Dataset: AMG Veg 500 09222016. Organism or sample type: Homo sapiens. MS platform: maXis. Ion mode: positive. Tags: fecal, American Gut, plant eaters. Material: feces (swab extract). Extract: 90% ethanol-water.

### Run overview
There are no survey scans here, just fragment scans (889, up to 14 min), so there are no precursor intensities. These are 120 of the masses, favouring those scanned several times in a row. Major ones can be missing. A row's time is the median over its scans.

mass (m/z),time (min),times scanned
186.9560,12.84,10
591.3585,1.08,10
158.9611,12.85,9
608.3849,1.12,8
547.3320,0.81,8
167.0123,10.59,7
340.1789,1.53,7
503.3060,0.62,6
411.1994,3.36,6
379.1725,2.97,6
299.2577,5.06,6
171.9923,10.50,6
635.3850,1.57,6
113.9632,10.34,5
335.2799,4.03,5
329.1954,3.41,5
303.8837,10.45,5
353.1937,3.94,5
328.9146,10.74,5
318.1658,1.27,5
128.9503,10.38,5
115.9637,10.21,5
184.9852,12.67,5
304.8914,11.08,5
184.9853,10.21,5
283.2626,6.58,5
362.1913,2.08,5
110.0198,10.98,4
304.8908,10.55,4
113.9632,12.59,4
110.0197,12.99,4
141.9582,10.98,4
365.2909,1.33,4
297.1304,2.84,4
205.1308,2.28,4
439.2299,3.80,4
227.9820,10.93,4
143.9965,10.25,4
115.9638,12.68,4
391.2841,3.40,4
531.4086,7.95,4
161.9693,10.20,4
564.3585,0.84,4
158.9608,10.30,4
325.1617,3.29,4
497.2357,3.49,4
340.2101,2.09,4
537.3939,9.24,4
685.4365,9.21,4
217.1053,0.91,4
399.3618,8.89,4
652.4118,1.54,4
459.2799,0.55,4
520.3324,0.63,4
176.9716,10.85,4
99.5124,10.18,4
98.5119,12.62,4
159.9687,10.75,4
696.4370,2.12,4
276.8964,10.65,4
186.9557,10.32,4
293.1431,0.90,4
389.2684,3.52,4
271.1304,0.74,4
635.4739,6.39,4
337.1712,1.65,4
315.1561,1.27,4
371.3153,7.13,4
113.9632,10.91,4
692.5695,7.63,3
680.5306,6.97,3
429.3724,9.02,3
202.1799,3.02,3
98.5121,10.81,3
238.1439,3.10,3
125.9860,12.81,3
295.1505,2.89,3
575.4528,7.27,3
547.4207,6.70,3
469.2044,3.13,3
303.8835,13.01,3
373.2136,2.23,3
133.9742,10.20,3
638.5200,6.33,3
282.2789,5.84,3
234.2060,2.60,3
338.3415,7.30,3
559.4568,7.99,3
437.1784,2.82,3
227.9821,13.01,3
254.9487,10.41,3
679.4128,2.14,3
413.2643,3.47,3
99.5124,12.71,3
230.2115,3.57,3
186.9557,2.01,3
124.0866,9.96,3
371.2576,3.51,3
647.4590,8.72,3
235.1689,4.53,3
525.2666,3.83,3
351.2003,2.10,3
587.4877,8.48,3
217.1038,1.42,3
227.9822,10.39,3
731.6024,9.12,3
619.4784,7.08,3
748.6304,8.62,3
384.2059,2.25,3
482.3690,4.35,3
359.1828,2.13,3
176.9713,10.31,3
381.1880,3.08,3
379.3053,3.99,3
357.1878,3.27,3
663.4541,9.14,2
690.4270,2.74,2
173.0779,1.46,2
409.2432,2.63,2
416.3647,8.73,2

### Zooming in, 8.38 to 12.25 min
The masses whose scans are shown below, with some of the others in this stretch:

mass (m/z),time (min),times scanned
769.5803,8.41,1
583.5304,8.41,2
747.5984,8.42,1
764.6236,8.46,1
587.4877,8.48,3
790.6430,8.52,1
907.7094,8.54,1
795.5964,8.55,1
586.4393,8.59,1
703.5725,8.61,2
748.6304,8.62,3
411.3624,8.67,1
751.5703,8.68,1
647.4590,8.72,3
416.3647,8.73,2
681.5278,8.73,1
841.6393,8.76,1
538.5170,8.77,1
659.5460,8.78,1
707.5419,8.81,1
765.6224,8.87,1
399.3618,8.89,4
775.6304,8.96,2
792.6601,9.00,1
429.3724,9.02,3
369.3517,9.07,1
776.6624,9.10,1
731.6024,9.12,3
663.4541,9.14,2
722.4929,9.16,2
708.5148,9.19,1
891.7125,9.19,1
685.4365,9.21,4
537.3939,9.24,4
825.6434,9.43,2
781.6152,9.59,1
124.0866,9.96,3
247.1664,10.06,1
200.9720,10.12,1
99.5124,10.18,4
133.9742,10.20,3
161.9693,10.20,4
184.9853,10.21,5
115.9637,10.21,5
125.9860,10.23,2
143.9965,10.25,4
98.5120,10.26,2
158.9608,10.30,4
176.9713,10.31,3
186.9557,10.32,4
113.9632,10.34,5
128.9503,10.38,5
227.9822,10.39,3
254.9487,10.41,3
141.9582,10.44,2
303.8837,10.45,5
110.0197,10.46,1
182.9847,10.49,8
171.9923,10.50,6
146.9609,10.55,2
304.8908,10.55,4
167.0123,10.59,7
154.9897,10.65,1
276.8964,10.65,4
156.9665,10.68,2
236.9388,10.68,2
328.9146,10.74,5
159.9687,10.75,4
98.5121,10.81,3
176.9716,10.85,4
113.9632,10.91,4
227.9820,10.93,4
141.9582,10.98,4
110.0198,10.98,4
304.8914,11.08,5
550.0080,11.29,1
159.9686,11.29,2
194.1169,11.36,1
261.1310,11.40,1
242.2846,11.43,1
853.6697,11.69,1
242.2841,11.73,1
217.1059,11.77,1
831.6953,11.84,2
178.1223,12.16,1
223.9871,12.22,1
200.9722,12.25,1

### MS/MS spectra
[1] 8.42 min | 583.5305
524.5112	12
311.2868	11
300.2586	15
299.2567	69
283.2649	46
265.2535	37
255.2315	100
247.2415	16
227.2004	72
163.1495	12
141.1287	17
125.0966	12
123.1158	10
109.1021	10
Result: C36H71O5+; most likely C36H70O5 as [M+H]+. No structure assigned.
Peak formulas, by exact mass:
299.2567 C18H35O3+
255.2315 C16H31O2+
247.2415 C18H31+
227.2004 C14H27O2+
125.0966 C8H13O+
123.1158 C9H15+

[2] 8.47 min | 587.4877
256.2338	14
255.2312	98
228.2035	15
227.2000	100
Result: Best ion formula, uncertain: C34H67O7+.
Peak formulas, by exact mass:
255.2312 C16H31O2+
227.2000 C14H27O2+

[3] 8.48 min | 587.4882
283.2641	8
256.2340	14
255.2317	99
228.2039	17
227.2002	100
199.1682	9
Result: Best ion formula, uncertain: C34H67O7+.
Peak formulas, by exact mass:
255.2317 C16H31O2+
227.2002 C14H27O2+
199.1682 C12H23O2+

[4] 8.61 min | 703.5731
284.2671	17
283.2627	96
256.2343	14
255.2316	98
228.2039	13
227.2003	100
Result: [M+H]+ of C40H78O9; probably CCCCCCCCCCCCCCCC(=O)OCCOCCOCCOCCOCCOCCOC(=O)CCCCCCCCCCC or a near isomer.
Peak formulas, by exact mass:
283.2627 C18H35O2+
255.2316 C16H31O2+
227.2003 C14H27O2+

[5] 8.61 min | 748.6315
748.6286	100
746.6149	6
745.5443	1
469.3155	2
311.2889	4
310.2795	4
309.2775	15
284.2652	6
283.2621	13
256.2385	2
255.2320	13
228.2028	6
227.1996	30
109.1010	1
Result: [M+NH4]+ of C42H82O9; probably CCCCCCCCCCCCCCCCCC(=O)OCCOCCOCCOCCOCCOCCOC(=O)CCCCCCCCCCC or a near isomer.
Peak formulas, by exact mass:
748.6286 C42H86NO9+ (precursor)
309.2775 C20H37O2+
283.2621 C18H35O2+
255.2320 C16H31O2+
227.1996 C14H27O2+
109.1010 C8H13+

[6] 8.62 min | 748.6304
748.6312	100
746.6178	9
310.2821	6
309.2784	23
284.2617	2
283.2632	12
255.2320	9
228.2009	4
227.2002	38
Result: [M+NH4]+ of C42H82O9; probably CCCCCCCCCCCCCCCCCC(=O)OCCOCCOCCOCCOCCOCCOC(=O)CCCCCCCCCCC or a near isomer.
Peak formulas, by exact mass:
748.6312 C42H86NO9+ (precursor)
309.2784 C20H37O2+
283.2632 C18H35O2+
255.2320 C16H31O2+
227.2002 C14H27O2+

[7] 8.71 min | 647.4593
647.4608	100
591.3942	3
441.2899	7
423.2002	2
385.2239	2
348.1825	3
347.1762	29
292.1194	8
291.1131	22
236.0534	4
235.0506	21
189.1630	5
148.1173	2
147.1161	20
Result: Tentatively Irgafos 168, CC(C)(C)c1ccc(OP(Oc2ccc(C(C)(C)C)cc2C(C)(C)C)Oc2ccc(C(C)(C)C)cc2C(C)(C)C)c(C(C)(C)C)c1 (C42H63O3P, [M+H]+).
Chance of each structure for C42H63O3P [M+H]+:
Irgafos 168, CC(C)(C)c1ccc(OP(Oc2ccc(C(C)(C)C)cc2C(C)(C)C)Oc2ccc(C(C)(C)C)cc2C(C)(C)C)c(C(C)(C)C)c1: 67%
tris[2-tert-butyl-4-(2-methylpropyl)phenyl] phosphite, CC(C)Cc1ccc(OP(Oc2ccc(CC(C)C)cc2C(C)(C)C)Oc2ccc(CC(C)C)cc2C(C)(C)C)c(C(C)(C)C)c1: 3%
not listed: 30%
Peak formulas, by exact mass:
647.4608 C42H64O3P+ (precursor)
591.3942 C38H56O3P+ (loss of C4H8)
291.1131 C16H20O3P+
235.0506 C12H12O3P+
189.1630 C14H21+
147.1161 C11H15+

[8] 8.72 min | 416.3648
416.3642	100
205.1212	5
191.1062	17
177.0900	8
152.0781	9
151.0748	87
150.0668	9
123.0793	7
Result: Candidate ion formulas, none certain: C24H51NO2P+, score 0.10. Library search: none.

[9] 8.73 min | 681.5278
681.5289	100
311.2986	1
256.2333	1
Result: Best ion formula, uncertain: C38H74NaO8+. Another ion of the same compound would help confirm this.

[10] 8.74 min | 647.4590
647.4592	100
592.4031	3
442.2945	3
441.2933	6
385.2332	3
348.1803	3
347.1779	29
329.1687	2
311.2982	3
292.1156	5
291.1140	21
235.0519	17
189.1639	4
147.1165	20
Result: C42H64O3P+; most likely C42H63O3P as [M+H]+. No structure assigned. This scan alone may not settle the call.
Peak formulas, by exact mass:
647.4592 C42H64O3P+ (precursor)
347.1779 C27H23+
235.0519 C12H12O3P+
189.1639 C14H21+
147.1165 C11H15+

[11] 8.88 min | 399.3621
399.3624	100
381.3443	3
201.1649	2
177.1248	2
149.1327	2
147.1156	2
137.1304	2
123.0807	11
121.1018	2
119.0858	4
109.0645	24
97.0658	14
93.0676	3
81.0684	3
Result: C28H47O+; most likely C28H46O as [M+H]+. No structure assigned.
Chance of each structure for C28H46O [M+H]+:
CCC(C)CCCC(C)C1CCC2C3CCC4=CC(=O)CCC4(C)C3CCC12C: 19%
campest-4-en-3-one, CC(C)C(C)CCC(C)C1CCC2C3CCC4=CC(=O)CCC4(C)C3CCC12C: 18%
CC(C)CCCC(C)C1CCC2C3C(C)CC4=CC(=O)CCC4(C)C3CCC12C: 7%
CCC(CCCC(C)C)C1CCC2C3CCC4=CC(=O)CCC4(C)C3CCC12C: 6%
CCC(CCCC1CCC2C3CCC4=CC(=O)CCC4(C)C3CCC12C)C(C)C: 5%
not listed: 45%
Peak formulas, by exact mass:
399.3624 C28H47O+ (precursor)
149.1327 C11H17+
147.1156 C11H15+
123.0807 C8H11O+
119.0858 C9H11+
109.0645 C7H9O+

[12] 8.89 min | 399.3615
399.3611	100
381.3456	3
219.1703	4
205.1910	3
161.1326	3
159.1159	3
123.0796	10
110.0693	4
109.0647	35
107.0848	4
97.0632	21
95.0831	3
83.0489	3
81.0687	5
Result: Tentatively campest-4-en-3-one, CC(C)C(C)CCC(C)C1CCC2C3CCC4=CC(=O)CCC4(C)C3CCC12C (C28H46O, [M+H]+). Class: Steroids and steroid derivatives.
Chance of each structure for C28H46O [M+H]+:
campest-4-en-3-one, CC(C)C(C)CCC(C)C1CCC2C3CCC4=CC(=O)CCC4(C)C3CCC12C: 65%
CCC(C)CCCC(C)C1CCC2C3CCC4=CC(=O)CCC4(C)C3CCC12C: 3%
not listed: 32%
Peak formulas, by exact mass:
399.3611 C28H47O+ (precursor)
161.1326 C12H17+
159.1159 C12H15+
123.0796 C8H11O+
109.0647 C7H9O+
107.0848 C8H11+
83.0489 C5H7O+
81.0687 C6H9+

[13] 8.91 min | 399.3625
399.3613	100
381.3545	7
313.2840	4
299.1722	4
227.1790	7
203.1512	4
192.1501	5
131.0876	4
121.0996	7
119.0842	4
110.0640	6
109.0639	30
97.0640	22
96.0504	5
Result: C28H47O+; most likely C28H46O as [M+H]+. No structure assigned.

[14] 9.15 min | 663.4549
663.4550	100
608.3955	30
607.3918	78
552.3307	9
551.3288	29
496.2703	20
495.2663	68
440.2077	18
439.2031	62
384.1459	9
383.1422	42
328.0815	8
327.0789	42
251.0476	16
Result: C42H63O4P, seen as [M+H]+. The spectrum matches Tris(2,4-di-tert-butylphenyl)phosphate, CC(C)(C)c1ccc(OP(=O)(Oc2ccc(C(C)(C)C)cc2C(C)(C)C)Oc2ccc(C(C)(C)C)cc2C(C)(C)C)c(C(C)(C)C)c1 (MSI level 2).
Peak formulas, by exact mass:
663.4550 C42H64O4P+ (precursor)
607.3918 C38H56O4P+ (loss of C4H8)
551.3288 C34H48O4P+
495.2663 C30H40O4P+
439.2031 C26H32O4P+

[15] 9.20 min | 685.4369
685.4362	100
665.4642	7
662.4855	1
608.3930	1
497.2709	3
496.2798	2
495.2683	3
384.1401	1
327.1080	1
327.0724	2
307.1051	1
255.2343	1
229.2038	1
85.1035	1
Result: Appears at about the same time as scan 14, and the two masses fit one molecule, C42H63O4P, as [M+H]+ there and [M+Na]+ here. The ion is then C42H63NaO4P+.

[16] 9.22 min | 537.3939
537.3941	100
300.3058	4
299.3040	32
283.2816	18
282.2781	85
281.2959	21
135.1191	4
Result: Best ion formula, uncertain: C35H53O4+. This scan alone may not settle the call. Some main peaks are unassigned, so the spectrum may be mixed.

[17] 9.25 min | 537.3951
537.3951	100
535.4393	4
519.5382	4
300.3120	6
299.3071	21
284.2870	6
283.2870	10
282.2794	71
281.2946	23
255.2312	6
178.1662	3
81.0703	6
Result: Best ion formula, uncertain: C35H53O4+. This scan alone may not settle the call.

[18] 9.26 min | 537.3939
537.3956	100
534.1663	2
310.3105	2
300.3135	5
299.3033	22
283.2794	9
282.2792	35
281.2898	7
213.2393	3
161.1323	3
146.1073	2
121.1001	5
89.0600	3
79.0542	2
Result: Best ion formula, uncertain: C35H53O4+. This scan alone may not settle the call.

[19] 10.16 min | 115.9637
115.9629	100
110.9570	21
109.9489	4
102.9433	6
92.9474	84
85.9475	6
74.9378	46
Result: Reads as inorganic or metal-containing ion.

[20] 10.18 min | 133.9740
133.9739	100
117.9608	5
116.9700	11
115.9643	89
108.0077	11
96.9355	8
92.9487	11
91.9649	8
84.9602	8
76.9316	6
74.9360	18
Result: Reads as inorganic or metal-containing ion. This scan alone may not settle the call.

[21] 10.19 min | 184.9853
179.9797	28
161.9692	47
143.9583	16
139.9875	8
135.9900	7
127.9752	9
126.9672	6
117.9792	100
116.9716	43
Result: Reads as inorganic or metal-containing ion.

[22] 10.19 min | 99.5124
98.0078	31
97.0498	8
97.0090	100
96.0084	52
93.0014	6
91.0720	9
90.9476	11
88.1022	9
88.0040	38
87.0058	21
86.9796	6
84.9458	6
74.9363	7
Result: Formula: undetermined. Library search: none.

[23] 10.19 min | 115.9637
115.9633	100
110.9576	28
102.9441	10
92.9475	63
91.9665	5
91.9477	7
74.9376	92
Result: Reads as inorganic or metal-containing ion.

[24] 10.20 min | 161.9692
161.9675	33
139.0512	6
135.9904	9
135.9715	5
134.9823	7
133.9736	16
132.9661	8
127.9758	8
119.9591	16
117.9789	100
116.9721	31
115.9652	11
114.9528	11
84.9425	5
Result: Reads as inorganic or metal-containing ion.

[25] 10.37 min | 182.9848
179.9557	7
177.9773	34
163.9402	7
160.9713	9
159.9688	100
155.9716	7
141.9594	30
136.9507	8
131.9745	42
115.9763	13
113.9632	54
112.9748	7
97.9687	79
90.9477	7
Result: Reads as inorganic or metal-containing ion.

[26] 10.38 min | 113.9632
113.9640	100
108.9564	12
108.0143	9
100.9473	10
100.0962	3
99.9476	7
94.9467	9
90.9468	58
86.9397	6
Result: Reads as inorganic or metal-containing ion.

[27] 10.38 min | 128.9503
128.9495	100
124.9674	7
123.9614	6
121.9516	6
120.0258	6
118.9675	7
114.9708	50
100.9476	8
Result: Best ion formula, uncertain: C2H3Cl2O2+. This scan alone may not settle the call.

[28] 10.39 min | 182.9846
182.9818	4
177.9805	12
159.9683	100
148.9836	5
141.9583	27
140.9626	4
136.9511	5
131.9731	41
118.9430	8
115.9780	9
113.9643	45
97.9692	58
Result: Reads as inorganic or metal-containing ion.

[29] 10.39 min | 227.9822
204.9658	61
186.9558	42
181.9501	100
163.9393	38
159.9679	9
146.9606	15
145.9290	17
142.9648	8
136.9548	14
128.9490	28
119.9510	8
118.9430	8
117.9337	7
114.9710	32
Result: Reads as inorganic or metal-containing ion.

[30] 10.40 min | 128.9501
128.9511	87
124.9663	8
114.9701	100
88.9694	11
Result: Probably not a sample metabolite as such: iron adduct ion, FeC2H3NO2+.

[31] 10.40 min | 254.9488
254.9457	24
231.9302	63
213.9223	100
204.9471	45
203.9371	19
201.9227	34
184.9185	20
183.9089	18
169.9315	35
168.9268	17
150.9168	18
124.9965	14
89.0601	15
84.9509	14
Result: Reads as inorganic or metal-containing ion.

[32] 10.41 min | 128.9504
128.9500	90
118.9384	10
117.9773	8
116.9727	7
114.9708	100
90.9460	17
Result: Probably not a sample metabolite as such: iron adduct ion, FeC2H3NO2+.

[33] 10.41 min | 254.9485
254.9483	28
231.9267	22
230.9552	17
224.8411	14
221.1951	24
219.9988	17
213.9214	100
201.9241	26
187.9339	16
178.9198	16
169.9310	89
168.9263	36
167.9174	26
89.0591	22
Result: Reads as inorganic or metal-containing ion.

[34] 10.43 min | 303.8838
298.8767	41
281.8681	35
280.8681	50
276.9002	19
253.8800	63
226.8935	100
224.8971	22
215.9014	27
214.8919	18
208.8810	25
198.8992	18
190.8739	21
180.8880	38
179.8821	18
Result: Reads as inorganic or metal-containing ion. This scan alone may not settle the call.

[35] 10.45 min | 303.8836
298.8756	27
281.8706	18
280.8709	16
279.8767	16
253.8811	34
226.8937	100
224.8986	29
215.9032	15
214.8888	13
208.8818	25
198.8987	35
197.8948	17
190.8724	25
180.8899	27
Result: Reads as inorganic or metal-containing ion.

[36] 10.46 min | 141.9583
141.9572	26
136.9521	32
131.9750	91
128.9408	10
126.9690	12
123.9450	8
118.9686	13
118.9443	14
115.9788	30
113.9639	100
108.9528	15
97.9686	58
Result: Reads as inorganic or metal-containing ion.

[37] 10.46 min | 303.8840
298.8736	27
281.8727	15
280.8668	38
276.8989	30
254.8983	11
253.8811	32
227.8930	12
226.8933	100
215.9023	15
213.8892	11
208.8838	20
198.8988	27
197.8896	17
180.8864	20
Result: Reads as inorganic or metal-containing ion.

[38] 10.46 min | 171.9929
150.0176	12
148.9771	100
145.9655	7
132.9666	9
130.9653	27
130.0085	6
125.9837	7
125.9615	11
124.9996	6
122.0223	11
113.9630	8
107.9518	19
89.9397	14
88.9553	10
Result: Reads as inorganic or metal-containing ion.

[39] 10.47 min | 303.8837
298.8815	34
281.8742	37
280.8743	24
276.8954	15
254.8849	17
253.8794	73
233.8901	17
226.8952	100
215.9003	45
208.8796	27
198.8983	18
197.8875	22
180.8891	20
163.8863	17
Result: Reads as inorganic or metal-containing ion.

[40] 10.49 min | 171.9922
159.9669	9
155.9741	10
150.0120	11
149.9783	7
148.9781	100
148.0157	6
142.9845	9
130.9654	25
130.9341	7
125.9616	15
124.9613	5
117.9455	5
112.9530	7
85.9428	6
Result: Reads as inorganic or metal-containing ion.

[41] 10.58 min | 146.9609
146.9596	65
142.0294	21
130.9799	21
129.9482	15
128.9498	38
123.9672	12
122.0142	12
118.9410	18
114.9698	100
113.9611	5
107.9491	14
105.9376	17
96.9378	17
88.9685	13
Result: Reads as inorganic or metal-containing ion.

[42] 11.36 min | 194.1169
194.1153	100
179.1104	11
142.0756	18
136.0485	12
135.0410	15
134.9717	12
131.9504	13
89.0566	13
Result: Best ion formula, uncertain: C11H16NO2+. This scan alone may not settle the call.

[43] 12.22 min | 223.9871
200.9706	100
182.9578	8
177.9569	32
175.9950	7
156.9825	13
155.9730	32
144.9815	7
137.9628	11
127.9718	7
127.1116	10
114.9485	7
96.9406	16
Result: Reads as inorganic or metal-containing ion.

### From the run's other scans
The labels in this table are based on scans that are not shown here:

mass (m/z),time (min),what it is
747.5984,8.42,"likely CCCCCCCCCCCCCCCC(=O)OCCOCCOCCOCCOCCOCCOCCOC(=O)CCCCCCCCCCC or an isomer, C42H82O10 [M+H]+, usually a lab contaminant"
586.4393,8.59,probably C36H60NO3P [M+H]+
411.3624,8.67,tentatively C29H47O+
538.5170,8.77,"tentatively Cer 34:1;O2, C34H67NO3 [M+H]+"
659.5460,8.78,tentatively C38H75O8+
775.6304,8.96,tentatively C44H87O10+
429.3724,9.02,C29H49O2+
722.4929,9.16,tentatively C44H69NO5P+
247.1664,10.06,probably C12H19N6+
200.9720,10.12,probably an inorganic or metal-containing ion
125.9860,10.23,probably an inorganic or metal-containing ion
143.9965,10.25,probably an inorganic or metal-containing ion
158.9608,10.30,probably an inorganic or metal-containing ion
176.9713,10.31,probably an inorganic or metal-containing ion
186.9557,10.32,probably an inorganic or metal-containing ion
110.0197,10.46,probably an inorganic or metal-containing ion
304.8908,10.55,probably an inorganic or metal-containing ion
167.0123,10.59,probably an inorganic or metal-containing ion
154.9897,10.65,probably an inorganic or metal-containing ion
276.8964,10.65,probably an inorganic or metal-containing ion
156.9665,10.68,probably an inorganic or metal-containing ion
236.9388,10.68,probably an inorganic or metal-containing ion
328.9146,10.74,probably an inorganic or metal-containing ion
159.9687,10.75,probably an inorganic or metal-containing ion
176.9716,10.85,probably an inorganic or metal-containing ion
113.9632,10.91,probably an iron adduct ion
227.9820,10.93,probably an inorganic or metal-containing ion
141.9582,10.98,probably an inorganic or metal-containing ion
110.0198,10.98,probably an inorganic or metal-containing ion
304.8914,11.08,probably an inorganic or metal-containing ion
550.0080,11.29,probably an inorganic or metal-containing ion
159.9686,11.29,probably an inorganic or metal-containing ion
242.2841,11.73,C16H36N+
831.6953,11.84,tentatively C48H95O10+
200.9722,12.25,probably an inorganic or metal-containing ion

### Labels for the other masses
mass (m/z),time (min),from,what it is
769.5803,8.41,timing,"probably [M+Na]+ of the molecule that gives 747.5984 (C42H82O10), usually a lab contaminant"
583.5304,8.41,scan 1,probably C36H70O5 [M+H]+
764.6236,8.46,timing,"probably [M+NH4]+ of the molecule that gives 747.5984 (C42H82O10), usually a lab contaminant"
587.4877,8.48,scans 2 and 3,tentatively C34H67O7+
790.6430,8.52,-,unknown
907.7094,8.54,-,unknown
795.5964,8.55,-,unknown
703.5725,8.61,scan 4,"likely CCCCCCCCCCCCCCCC(=O)OCCOCCOCCOCCOCCOCCOC(=O)CCCCCCCCCCC or an isomer, C40H78O9 [M+H]+, usually a lab contaminant"
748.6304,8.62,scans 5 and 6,"likely CCCCCCCCCCCCCCCCCC(=O)OCCOCCOCCOCCOCCOCCOC(=O)CCCCCCCCCCC or an isomer, C42H82O9 [M+NH4]+, usually a lab contaminant"
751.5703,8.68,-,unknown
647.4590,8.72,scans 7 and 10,"tentatively Irgafos 168, C42H63O3P [M+H]+, usually a lab contaminant"
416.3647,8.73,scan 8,unknown
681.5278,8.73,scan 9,tentatively C38H74NaO8+
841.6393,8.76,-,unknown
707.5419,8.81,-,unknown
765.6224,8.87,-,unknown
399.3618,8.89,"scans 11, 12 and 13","tentatively campest-4-en-3-one, C28H46O [M+H]+"
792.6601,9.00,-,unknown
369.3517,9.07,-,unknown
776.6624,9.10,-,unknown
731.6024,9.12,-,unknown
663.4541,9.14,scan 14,"putatively Tris(2,4-di-tert-butylphenyl)phosphate, C42H63O4P [M+H]+, usually a lab contaminant"
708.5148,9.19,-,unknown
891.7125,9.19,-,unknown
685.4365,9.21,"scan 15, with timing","probably [M+Na]+ of the molecule that gives 663.4541 (putatively Tris(2,4-di-tert-butylphenyl)phosphate), usually a lab contaminant"
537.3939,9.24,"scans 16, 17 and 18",tentatively C35H53O4+ (the spectrum may be mixed)
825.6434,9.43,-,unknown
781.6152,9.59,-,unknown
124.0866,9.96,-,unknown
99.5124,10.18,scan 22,unknown
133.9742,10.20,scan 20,probably an inorganic or metal-containing ion
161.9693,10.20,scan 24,probably an inorganic or metal-containing ion
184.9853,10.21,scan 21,probably an inorganic or metal-containing ion
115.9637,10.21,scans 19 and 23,probably an inorganic or metal-containing ion
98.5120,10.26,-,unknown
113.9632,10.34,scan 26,probably an inorganic or metal-containing ion
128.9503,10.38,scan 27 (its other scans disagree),tentatively C2H3Cl2O2+
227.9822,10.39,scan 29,probably an inorganic or metal-containing ion
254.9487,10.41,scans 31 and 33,probably an inorganic or metal-containing ion
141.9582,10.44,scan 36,probably an inorganic or metal-containing ion
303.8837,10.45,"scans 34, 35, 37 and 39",probably an inorganic or metal-containing ion
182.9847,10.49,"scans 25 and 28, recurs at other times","probably an inorganic or metal-containing ion (perhaps background, or a peak's tail)"
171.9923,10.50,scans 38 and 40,probably an inorganic or metal-containing ion
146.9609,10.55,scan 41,probably an inorganic or metal-containing ion
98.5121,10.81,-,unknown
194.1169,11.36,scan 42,tentatively C11H16NO2+
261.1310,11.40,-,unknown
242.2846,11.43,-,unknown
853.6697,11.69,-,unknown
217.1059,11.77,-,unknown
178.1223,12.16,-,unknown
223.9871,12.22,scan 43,probably an inorganic or metal-containing ion

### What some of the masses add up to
- At 8.42 min, 3 masses probably come from one molecule, likely CCCCCCCCCCCCCCCC(=O)OCCOCCOCCOCCOCCOCCOCCOC(=O)CCCCCCCCCCC or an isomer (C42H82O10), usually a lab contaminant: 747.5984 [M+H]+, 769.5803 [M+Na]+ and 764.6236 [M+NH4]+.
- At 9.14 min, 2 masses probably come from one molecule, putatively Tris(2,4-di-tert-butylphenyl)phosphate (C42H63O4P), usually a lab contaminant: 663.4541 [M+H]+ and 685.4365 [M+Na]+.